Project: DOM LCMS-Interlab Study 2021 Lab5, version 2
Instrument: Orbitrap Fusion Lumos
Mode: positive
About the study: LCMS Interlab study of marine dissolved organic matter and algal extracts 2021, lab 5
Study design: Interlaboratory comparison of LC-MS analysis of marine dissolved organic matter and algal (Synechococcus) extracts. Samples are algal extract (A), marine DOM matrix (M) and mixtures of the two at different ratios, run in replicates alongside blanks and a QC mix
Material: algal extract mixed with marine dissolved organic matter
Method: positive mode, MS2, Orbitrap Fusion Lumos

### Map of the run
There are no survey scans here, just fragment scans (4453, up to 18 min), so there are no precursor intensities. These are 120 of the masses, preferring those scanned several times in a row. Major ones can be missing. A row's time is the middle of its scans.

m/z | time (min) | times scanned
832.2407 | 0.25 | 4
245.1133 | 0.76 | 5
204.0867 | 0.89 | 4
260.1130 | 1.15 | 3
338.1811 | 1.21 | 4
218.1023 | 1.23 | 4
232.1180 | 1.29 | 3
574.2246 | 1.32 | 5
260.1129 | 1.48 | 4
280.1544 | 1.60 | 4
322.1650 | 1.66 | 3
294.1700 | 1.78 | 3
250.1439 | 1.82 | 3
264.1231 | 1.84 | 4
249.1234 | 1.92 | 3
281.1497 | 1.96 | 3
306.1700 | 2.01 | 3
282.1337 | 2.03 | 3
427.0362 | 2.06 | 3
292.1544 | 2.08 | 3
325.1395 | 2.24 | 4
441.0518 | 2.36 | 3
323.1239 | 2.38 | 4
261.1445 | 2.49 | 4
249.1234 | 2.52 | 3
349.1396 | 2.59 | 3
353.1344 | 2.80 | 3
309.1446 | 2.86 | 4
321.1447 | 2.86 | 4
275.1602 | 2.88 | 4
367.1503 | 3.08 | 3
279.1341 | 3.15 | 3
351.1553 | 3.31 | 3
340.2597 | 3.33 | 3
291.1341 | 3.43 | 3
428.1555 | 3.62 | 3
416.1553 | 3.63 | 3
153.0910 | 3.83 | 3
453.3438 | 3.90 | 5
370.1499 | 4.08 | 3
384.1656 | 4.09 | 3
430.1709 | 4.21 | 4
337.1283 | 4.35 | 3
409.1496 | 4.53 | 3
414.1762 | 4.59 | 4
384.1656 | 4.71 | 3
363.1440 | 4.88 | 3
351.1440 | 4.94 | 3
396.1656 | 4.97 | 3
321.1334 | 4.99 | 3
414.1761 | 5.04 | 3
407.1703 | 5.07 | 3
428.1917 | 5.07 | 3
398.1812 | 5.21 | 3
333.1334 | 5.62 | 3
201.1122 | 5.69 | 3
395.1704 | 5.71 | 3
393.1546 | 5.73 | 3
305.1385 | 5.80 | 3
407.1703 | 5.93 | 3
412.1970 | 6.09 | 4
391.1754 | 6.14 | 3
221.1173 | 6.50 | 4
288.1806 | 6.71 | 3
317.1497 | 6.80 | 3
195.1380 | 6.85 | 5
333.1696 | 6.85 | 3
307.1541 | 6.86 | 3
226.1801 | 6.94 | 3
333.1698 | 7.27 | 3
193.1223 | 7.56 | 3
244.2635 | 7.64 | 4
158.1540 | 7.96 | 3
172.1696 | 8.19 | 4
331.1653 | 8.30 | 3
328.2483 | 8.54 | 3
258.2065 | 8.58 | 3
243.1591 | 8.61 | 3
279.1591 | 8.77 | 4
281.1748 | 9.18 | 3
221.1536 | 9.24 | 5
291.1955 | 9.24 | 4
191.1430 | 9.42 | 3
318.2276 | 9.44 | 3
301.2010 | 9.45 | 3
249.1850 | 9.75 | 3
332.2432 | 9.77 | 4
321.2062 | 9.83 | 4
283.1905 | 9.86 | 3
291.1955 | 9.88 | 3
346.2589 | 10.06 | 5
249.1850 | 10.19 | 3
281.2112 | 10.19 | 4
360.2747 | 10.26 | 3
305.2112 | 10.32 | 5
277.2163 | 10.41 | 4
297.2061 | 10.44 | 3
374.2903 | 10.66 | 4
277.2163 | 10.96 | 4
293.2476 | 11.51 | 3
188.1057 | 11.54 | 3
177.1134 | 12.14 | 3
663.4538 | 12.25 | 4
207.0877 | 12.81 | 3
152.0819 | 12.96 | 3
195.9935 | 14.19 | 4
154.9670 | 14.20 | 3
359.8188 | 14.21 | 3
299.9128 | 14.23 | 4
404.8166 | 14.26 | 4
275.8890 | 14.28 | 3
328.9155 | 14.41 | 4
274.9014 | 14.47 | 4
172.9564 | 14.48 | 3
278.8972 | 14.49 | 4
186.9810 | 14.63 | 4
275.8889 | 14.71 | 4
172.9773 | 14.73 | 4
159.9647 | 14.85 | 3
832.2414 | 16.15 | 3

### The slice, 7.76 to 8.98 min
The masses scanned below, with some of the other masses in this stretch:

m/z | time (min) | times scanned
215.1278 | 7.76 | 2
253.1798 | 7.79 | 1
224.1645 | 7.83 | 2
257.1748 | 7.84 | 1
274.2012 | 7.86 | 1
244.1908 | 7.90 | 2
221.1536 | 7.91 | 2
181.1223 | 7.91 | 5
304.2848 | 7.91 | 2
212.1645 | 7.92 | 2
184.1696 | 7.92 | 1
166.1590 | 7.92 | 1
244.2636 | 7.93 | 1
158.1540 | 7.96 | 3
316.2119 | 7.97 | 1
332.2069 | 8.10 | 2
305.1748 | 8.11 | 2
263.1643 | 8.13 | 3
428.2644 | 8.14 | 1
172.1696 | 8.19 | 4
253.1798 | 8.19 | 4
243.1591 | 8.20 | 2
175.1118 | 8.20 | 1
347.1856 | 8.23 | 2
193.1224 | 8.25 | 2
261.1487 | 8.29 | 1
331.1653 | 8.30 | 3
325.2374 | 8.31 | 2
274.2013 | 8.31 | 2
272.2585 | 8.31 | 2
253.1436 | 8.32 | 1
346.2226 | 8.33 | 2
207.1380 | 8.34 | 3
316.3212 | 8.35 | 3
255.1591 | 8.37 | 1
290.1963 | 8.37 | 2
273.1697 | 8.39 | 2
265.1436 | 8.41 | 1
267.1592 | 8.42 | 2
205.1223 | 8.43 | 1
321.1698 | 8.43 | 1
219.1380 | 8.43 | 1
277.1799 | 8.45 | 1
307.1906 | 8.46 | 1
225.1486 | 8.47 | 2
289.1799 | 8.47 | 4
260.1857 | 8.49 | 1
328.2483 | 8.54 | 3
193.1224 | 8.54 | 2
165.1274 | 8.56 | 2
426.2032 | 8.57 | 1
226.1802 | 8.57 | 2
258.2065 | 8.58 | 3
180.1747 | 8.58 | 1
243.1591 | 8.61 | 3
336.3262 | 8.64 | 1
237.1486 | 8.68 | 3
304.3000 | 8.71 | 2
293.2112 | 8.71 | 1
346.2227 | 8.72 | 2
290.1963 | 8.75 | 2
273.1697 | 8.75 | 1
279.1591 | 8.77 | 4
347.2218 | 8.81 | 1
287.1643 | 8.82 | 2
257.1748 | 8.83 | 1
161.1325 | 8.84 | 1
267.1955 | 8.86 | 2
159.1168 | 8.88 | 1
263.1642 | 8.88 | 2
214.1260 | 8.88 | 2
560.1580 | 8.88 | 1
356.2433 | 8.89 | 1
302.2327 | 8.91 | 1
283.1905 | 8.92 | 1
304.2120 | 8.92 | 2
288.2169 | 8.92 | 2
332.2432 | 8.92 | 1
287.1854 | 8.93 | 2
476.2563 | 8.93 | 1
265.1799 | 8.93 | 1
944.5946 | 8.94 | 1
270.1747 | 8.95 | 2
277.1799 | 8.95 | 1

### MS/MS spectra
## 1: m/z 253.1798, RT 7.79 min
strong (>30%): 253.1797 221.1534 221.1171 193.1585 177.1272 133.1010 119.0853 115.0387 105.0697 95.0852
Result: Likely formula C15H24O3 ([M+H]+, ion C15H25O3+). A better scan would help confirm this. Estimated probability 0.84.
Peak assignments:
  253.1797 C15H25O3+ (precursor)
  221.1534 C14H21O2+
  193.1585 C13H21O+
  177.1272 C12H17O+
  133.1010 C10H13+
  119.0853 C9H11+
  115.0387 C5H7O3+
  105.0697 C8H9+
  95.0852 C7H11+

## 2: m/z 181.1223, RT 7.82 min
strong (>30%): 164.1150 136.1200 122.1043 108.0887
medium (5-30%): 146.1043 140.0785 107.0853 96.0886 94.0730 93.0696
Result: Likely formula C11H16O2 ([M+H]+, ion C11H17O2+). Some main peaks are unassigned, so the spectrum may be mixed.

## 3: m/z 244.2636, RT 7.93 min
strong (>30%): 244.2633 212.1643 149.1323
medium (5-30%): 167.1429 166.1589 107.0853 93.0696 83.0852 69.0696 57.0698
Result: Ion formula probably C15H34NO+.

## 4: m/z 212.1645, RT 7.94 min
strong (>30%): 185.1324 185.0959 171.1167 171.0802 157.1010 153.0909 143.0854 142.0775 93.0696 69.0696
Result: Composition C12H22NO2+; not identified further. A better scan would help confirm this. Some main peaks are unassigned, so the spectrum may be mixed.

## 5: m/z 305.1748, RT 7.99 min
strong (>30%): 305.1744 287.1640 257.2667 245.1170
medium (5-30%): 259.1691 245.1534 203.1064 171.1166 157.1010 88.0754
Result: Composition C18H25O4+; not identified further. Estimated probability 0.99.
Structure candidates for C18H24O4 [M+H]+, most likely first:
  C=C1CCC(C2CC(=O)OC2=O)C(=O)CCC2C1CC2(C)C (0.15)
  CC1C2OC3(C)CC4(C=CC(=O)C(C)(CCC(=O)O)C24)CC13 (0.07)
  none of these (0.78)
Peak assignments:
  305.1744 C18H25O4+ (precursor)
  287.1640 C18H23O3+
  259.1691 C17H23O2+
  245.1534 C16H21O2+
  245.1170 C15H17O3+
  203.1064 C13H15O2+
  171.1166 C13H15+
  157.1010 C12H13+

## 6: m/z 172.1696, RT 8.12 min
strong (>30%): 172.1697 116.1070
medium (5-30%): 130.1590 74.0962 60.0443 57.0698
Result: [M+H]+ of C10H21NO, probably N,N-Dibutylacetamide, CCCCN(CCCC)C(C)=O. Estimated probability 0.71.
Structure candidates for C10H21NO [M+H]+, most likely first:
  N,N-Dibutylacetamide, CCCCN(CCCC)C(C)=O (0.71)
  none of these (0.29)
Peak assignments:
  172.1697 C10H22NO+ (precursor)
  130.1590 C8H20N+
  116.1070 C6H14NO+ from *N(CCCC)C(C)=O
  74.0962 C4H12N+
  60.0443 C2H6NO+
  57.0698 C4H9+ from *CCCC

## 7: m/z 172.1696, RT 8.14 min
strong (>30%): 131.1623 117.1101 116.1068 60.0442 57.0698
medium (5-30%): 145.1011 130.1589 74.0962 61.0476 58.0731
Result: Likely formula C10H21NO ([M+H]+, ion C10H22NO+). Estimated probability 0.99.
Structure candidates for C10H21NO [M+H]+, most likely first:
  N,N-Dibutylacetamide, CCCCN(CCCC)C(C)=O (0.27)
  none of these (0.73)
Peak assignments:
  130.1589 C8H20N+
  116.1068 C6H14NO+
  74.0962 C4H12N+
  60.0442 C2H6NO+
  57.0698 C4H9+

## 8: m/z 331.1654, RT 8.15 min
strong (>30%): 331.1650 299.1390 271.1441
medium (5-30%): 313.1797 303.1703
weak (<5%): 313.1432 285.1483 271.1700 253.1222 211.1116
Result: Likely formula C18H22N2O4 ([M+H]+, ion C18H23N2O4+). Estimated probability 0.87.
Structure candidates for C18H22N2O4 [M+H]+, most likely first:
  CCC1=C(C)C(=O)NC1=Cc1[nH]c(C=O)c(CCC(=O)OC)c1C (0.06)
  CCC1=C(C)C(=Cc2[nH]c(C=O)c(CCC(=O)OC)c2C)NC1=O (0.04)
  none of these (0.90)
Peak assignments:
  331.1650 C18H23N2O4+ (precursor)
  303.1703 C17H23N2O3+
  299.1390 C17H19N2O3+
  271.1441 C16H19N2O2+
  253.1222 C17H17O2+
  211.1116 C15H15O+

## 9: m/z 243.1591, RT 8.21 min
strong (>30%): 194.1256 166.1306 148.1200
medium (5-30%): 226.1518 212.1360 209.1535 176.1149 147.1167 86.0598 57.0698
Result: Ion formula probably C13H23O4+. Another ion of the same compound would help confirm this. Some main peaks are unassigned, so the spectrum may be mixed.

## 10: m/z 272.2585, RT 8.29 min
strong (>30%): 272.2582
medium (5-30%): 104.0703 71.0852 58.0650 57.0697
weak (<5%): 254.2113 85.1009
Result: Likely 2-(Dodecyldimethylammonio)acetate, CCCCCCCCCCCC[N+](C)(C)CC(=O)[O-] or a close isomer (C16H33NO2, [M+H]+). Estimated probability 0.82.
Peak assignments:
  272.2582 C16H34NO2+ (precursor)
  104.0703 C4H10NO2+
  85.1009 C6H13+
  71.0852 C5H11+
  58.0650 C3H8N+
  57.0697 C4H9+

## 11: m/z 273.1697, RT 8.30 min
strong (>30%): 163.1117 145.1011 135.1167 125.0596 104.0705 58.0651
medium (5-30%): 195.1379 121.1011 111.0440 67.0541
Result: Likely formula C14H24O5 ([M+H]+, ion C14H25O5+). Estimated probability 0.88.
Peak assignments:
  195.1379 C12H19O2+
  163.1117 C11H15O+
  145.1011 C11H13+
  135.1167 C10H15+
  125.0596 C7H9O2+
  121.1011 C9H13+
  111.0440 C6H7O2+
  67.0541 C5H7+

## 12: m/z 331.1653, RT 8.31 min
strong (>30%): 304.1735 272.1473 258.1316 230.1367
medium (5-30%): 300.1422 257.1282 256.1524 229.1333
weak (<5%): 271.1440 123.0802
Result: Composition C18H23N2O4+; not identified further. A better scan would help confirm this. Some main peaks are unassigned, so the spectrum may be mixed.

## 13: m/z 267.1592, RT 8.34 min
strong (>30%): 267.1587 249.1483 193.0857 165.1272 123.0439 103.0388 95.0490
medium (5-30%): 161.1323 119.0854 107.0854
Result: Composition C15H23O4+; not identified further. A better scan would help confirm this. Estimated probability 0.98.
Peak assignments:
  267.1587 C15H23O4+ (precursor)
  249.1483 C15H21O3+
  193.0857 C11H13O3+
  165.1272 C11H17O+
  161.1323 C12H17+
  123.0439 C7H7O2+
  119.0854 C9H11+
  107.0854 C8H11+
  103.0388 C4H7O3+
  95.0490 C6H7O+

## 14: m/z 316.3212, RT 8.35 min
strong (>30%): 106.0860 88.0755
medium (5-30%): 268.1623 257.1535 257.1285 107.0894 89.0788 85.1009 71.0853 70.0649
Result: Ion formula probably C19H42NO2+. Estimated probability 0.87.
Peak assignments:
  85.1009 C6H13+
  71.0853 C5H11+

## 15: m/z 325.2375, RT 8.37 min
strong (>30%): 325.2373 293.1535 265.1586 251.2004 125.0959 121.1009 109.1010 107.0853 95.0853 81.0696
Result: Composition C19H33O4+; not identified further. Estimated probability 0.99.
Peak assignments:
  325.2373 C19H33O4+ (precursor)
  251.2004 C16H27O2+
  125.0959 C8H13O+
  121.1009 C9H13+
  109.1010 C8H13+
  107.0853 C8H11+
  95.0853 C7H11+
  81.0696 C6H9+

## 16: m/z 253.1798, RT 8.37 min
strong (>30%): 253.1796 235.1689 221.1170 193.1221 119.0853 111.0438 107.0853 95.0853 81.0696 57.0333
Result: Composition C15H25O3+; not identified further. Estimated probability 1.00.
Peak assignments:
  253.1796 C15H25O3+ (precursor)
  235.1689 C15H23O2+
  193.1221 C12H17O2+
  119.0853 C9H11+
  111.0438 C6H7O2+
  107.0853 C8H11+
  95.0853 C7H11+
  81.0696 C6H9+
  57.0333 C3H5O+

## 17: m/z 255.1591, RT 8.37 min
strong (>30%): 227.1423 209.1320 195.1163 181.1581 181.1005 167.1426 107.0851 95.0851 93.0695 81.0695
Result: Composition C14H23O4+; not identified further. Estimated probability 0.99.
Peak assignments:
  181.1581 C12H21O+
  167.1426 C11H19O+
  107.0851 C8H11+
  95.0851 C7H11+
  93.0695 C7H9+
  81.0695 C6H9+

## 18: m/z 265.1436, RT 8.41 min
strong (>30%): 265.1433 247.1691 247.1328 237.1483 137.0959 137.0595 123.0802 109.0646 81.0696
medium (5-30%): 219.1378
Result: Composition C15H21O4+; not identified further. Estimated probability 1.00.
Peak assignments:
  265.1433 C15H21O4+ (precursor)
  247.1328 C15H19O3+
  237.1483 C14H21O3+
  219.1378 C14H19O2+
  137.0959 C9H13O+
  137.0595 C8H9O2+
  123.0802 C8H11O+
  109.0646 C7H9O+
  81.0696 C6H9+

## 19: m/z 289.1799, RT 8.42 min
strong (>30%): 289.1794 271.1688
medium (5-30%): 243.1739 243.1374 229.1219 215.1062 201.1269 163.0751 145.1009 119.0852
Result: Composition C18H25O3+; not identified further. Estimated probability 1.00.
Peak assignments:
  289.1794 C18H25O3+ (precursor)
  271.1688 C18H23O2+
  243.1739 C17H23O+
  243.1374 C16H19O2+
  229.1219 C15H17O2+
  215.1062 C14H15O2+
  201.1269 C14H17O+
  163.0751 C10H11O2+
  145.1009 C11H13+
  119.0852 C9H11+

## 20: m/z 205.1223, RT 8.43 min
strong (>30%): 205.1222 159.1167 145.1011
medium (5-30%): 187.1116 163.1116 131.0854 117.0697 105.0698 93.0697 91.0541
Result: Composition C13H17O2+; not identified further. Estimated probability 1.00.
Peak assignments:
  205.1222 C13H17O2+ (precursor)
  187.1116 C13H15O+
  163.1116 C11H15O+
  159.1167 C12H15+
  145.1011 C11H13+
  131.0854 C10H11+
  117.0697 C9H9+
  105.0698 C8H9+
  93.0697 C7H9+
  91.0541 C7H7+

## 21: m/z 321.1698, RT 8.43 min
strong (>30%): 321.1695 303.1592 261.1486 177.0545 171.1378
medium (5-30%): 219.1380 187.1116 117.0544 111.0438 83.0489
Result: Composition C18H25O5+; not identified further. Estimated probability 0.97.
Peak assignments:
  321.1695 C18H25O5+ (precursor)
  303.1592 C18H23O4+
  261.1486 C16H21O3+
  219.1380 C14H19O2+
  187.1116 C13H15O+
  177.0545 C10H9O3+
  171.1378 C10H19O2+
  117.0544 C5H9O3+
  111.0438 C6H7O2+
  83.0489 C5H7O+

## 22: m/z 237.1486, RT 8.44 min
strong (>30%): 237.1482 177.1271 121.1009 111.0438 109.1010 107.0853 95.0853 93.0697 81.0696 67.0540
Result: Composition C14H21O3+; not identified further. Estimated probability 1.00.
Peak assignments:
  237.1482 C14H21O3+ (precursor)
  177.1271 C12H17O+
  121.1009 C9H13+
  111.0438 C6H7O2+
  109.1010 C8H13+
  107.0853 C8H11+
  95.0853 C7H11+
  93.0697 C7H9+
  81.0696 C6H9+
  67.0540 C5H7+

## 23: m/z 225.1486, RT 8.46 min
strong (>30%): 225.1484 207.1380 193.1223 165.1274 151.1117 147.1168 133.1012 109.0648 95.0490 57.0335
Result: Composition C13H21O3+; not identified further. Estimated probability 1.00.
Peak assignments:
  225.1484 C13H21O3+ (precursor)
  207.1380 C13H19O2+
  193.1223 C12H17O2+
  165.1274 C11H17O+
  151.1117 C10H15O+
  147.1168 C11H15+
  133.1012 C10H13+
  109.0648 C7H9O+
  95.0490 C6H7O+
  57.0335 C3H5O+

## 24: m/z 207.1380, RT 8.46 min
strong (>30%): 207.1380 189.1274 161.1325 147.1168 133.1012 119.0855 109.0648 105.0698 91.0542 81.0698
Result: Composition C13H19O2+; not identified further. Estimated probability 1.00.
Peak assignments:
  207.1380 C13H19O2+ (precursor)
  189.1274 C13H17O+
  161.1325 C12H17+
  147.1168 C11H15+
  133.1012 C10H13+
  119.0855 C9H11+
  109.0648 C7H9O+
  105.0698 C8H9+
  91.0542 C7H7+
  81.0698 C6H9+

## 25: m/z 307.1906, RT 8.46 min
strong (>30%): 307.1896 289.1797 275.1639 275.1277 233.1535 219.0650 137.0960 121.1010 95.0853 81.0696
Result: Composition C18H27O4+; not identified further. Estimated probability 1.00.
Peak assignments:
  307.1896 C18H27O4+ (precursor)
  289.1797 C18H25O3+
  275.1639 C17H23O3+
  233.1535 C15H21O2+
  137.0960 C9H13O+
  121.1010 C9H13+
  95.0853 C7H11+
  81.0696 C6H9+

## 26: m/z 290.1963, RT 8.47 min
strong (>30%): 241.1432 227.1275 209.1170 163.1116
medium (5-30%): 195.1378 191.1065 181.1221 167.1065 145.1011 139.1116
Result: Elutes with scan 11, and together they fit one molecule, C14H24O5, as [M+H]+ there and [M+NH4]+ here. So this ion is probably C14H28NO5+.
Peak assignments:
  241.1432 C13H21O4+
  227.1275 C12H19O4+
  209.1170 C12H17O3+
  195.1378 C12H19O2+
  191.1065 C12H15O2+
  181.1221 C11H17O2+
  163.1116 C11H15O+
  145.1011 C11H13+
  139.1116 C9H15O+

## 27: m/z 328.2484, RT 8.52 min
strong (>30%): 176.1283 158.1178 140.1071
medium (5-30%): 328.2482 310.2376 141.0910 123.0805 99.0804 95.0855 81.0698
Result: Likely CC(C)CC1NC(=O)CCCCCCCC(C)OC(=O)CC1O or a close isomer (C18H33NO4, [M+H]+). Estimated probability 0.77.
Structure candidates for C18H33NO4 [M+H]+, most likely first:
  CC(C)CC1NC(=O)CCCCCCCC(C)OC(=O)CC1O (0.20)
  none of these (0.80)
Peak assignments:
  328.2482 C18H34NO4+ (precursor)
  310.2376 C18H32NO3+
  176.1283 C8H18NO3+
  158.1178 C8H16NO2+
  141.0910 C8H13O2+
  140.1071 C8H14NO+
  123.0805 C8H11O+
  99.0804 C6H11O+
  95.0855 C7H11+
  81.0698 C6H9+

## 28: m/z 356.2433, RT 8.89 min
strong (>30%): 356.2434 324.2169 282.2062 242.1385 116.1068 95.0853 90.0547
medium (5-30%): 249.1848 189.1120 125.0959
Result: Likely formula C19H33NO5 ([M+H]+, ion C19H34NO5+). Estimated probability 0.91. Class: Carboxylic acids and derivatives.
Peak assignments:
  356.2434 C19H34NO5+ (precursor)
  324.2169 C18H30NO4+
  282.2062 C16H28NO3+
  249.1848 C16H25O2+
  242.1385 C12H20NO4+
  189.1120 C9H17O4+
  125.0959 C8H13O+
  116.1068 C6H14NO+
  95.0853 C7H11+
  90.0547 C3H8NO2+

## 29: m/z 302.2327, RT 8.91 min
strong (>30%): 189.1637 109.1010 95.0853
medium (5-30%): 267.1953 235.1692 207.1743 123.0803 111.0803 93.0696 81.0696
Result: Composition C16H32NO4+; not identified further. Estimated probability 1.00.
Peak assignments:
  267.1953 C16H27O3+
  235.1692 C15H23O2+
  207.1743 C14H23O+
  189.1637 C14H21+
  123.0803 C8H11O+
  111.0803 C7H11O+
  109.1010 C8H13+
  95.0853 C7H11+
  93.0696 C7H9+
  81.0696 C6H9+

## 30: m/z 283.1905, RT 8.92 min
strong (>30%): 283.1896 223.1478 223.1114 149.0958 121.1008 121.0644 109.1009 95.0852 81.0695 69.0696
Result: Composition C16H27O4+; not identified further. Estimated probability 0.99.
Peak assignments:
  283.1896 C16H27O4+ (precursor)
  149.0958 C10H13O+
  121.1008 C9H13+
  121.0644 C8H9O+
  109.1009 C8H13+
  95.0852 C7H11+
  81.0695 C6H9+
  69.0696 C5H9+

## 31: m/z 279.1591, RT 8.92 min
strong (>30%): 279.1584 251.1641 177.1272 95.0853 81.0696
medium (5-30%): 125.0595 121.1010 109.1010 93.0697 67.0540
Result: Composition C16H23O4+; not identified further. Estimated probability 1.00.
Peak assignments:
  279.1584 C16H23O4+ (precursor)
  251.1641 C15H23O3+
  177.1272 C12H17O+
  125.0595 C7H9O2+
  121.1010 C9H13+
  109.1010 C8H13+
  95.0853 C7H11+
  93.0697 C7H9+
  81.0696 C6H9+
  67.0540 C5H7+

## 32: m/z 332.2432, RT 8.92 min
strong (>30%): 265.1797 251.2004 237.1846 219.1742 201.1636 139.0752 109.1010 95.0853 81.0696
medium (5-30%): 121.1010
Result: Composition C17H34NO5+; not identified further. Estimated probability 1.00.
Peak assignments:
  265.1797 C16H25O3+
  251.2004 C16H27O2+
  237.1846 C15H25O2+
  219.1742 C15H23O+
  201.1636 C15H21+
  139.0752 C8H11O2+
  121.1010 C9H13+
  109.1010 C8H13+
  95.0853 C7H11+
  81.0696 C6H9+

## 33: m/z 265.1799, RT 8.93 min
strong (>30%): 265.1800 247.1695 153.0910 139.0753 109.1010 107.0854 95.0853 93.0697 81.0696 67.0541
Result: Composition C16H25O3+; not identified further. Estimated probability 1.00.
Peak assignments:
  265.1800 C16H25O3+ (precursor)
  247.1695 C16H23O2+
  153.0910 C9H13O2+
  139.0753 C8H11O2+
  109.1010 C8H13+
  107.0854 C8H11+
  95.0853 C7H11+
  93.0697 C7H9+
  81.0696 C6H9+
  67.0541 C5H7+

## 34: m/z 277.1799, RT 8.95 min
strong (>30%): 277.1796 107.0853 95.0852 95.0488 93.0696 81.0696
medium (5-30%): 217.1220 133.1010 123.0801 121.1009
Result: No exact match. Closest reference: Walleminone, C=C1CC(O)C(O)C(C)C(=O)CC2C1CC2(C)C ([M+H-H2O]+ 235.1693), shifted by +42.0106 (+C2H2O). Ion formula C17H25O3+. Treat the relationship as a lead only.
Peak assignments:
  277.1796 C17H25O3+ (precursor)
  217.1220 C14H17O2+
  133.1010 C10H13+
  123.0801 C8H11O+
  121.1009 C9H13+
  107.0853 C8H11+
  95.0852 C7H11+
  93.0696 C7H9+
  81.0696 C6H9+

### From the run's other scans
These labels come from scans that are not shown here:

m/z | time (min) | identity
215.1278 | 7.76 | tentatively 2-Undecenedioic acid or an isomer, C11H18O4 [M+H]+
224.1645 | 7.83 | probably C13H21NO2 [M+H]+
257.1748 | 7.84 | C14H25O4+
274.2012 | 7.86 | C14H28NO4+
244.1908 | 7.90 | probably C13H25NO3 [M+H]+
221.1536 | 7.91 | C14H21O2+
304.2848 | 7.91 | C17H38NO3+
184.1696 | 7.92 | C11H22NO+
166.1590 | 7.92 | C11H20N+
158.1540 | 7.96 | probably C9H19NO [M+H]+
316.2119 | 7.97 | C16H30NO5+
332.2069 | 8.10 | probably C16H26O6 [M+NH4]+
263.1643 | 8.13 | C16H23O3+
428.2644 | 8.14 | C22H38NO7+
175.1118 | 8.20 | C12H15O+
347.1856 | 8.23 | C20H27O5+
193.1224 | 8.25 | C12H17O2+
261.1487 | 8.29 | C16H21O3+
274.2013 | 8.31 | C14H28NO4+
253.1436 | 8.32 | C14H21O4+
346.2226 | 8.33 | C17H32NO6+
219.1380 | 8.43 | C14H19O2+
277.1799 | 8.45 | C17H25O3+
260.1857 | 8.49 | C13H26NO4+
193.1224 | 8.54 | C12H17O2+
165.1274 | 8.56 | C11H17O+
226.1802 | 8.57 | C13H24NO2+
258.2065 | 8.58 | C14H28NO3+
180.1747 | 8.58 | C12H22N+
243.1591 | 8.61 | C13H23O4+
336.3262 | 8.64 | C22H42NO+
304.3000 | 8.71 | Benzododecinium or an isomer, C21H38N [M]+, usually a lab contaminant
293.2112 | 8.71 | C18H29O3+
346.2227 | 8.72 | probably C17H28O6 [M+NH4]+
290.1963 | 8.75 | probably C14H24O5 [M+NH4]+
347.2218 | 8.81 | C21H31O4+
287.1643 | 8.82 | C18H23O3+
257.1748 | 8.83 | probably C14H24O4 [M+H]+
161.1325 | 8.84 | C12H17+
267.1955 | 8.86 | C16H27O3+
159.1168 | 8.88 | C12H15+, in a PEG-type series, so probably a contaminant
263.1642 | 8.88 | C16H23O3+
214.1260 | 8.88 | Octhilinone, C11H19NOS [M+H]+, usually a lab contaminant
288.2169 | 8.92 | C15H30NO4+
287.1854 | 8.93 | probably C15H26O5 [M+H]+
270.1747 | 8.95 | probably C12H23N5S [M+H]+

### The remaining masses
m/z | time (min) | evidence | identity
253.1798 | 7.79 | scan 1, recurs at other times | probably C15H24O3 [M+H]+ (perhaps background, or a peak's tail)
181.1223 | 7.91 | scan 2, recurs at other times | probably C11H16O2 [M+H]+ (the spectrum may be mixed) (perhaps background, or a peak's tail)
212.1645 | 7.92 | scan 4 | probably C12H22NO2+ (the spectrum may be mixed)
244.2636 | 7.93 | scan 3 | tentatively C15H34NO+
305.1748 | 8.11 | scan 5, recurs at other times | C18H25O4+ (perhaps background, or a peak's tail)
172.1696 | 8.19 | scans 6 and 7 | likely N,N-Dibutylacetamide, C10H21NO [M+H]+, usually a lab contaminant
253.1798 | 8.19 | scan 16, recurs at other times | C15H25O3+ (perhaps background, or a peak's tail)
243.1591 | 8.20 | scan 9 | tentatively C13H23O4+ (the spectrum may be mixed)
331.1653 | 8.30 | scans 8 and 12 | probably C18H22N2O4 [M+H]+
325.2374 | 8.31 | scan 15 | C19H33O4+
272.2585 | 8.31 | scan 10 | likely 2-(Dodecyldimethylammonio)acetate or an isomer, C16H33NO2 [M+H]+, usually a lab contaminant
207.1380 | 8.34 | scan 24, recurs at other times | C13H19O2+ (perhaps background, or a peak's tail)
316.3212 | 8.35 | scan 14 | tentatively C19H42NO2+
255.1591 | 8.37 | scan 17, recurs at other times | C14H23O4+ (perhaps background, or a peak's tail)
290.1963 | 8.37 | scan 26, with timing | probably [M+NH4]+ of the molecule that gives 273.1697 (C14H24O5)
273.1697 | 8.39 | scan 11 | probably C14H24O5 [M+H]+
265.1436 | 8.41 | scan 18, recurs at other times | C15H21O4+ (perhaps background, or a peak's tail)
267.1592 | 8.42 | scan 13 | probably C15H23O4+
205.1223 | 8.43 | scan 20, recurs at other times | C13H17O2+ (perhaps background, or a peak's tail)
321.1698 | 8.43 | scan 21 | C18H25O5+
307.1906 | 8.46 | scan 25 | C18H27O4+
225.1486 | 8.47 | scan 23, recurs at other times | C13H21O3+ (perhaps background, or a peak's tail)
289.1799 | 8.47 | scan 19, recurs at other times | C18H25O3+ (perhaps background, or a peak's tail)
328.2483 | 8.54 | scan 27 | likely CC(C)CC1NC(=O)CCCCCCCC(C)OC(=O)CC1O or an isomer, C18H33NO4 [M+H]+
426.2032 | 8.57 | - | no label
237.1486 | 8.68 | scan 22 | C14H21O3+
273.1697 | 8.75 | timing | probably [M+H]+ of the molecule that gives 290.1963 (C14H24O5)
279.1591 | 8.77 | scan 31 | C16H23O4+
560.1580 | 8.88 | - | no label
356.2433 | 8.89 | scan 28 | probably C19H33NO5 [M+H]+
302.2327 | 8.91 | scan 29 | C16H32NO4+
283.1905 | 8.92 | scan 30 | C16H27O4+
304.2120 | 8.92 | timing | probably [M+NH4]+ of the molecule that gives 287.1854 (C15H26O5)
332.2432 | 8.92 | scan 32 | C17H34NO5+
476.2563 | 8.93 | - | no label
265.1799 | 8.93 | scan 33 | C16H25O3+
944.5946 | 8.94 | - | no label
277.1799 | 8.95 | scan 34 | C17H25O3+

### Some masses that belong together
- At 8.39 min, 2 masses probably come from one molecule, C14H24O5: 273.1697 [M+H]+ and 290.1963 [M+NH4]+.
- At 8.75 min, 2 masses probably come from one molecule, C14H24O5: 290.1963 [M+NH4]+ and 273.1697 [M+H]+.
- At 8.93 min, 2 masses probably come from one molecule, C15H26O5: 287.1854 [M+H]+ and 304.2120 [M+NH4]+.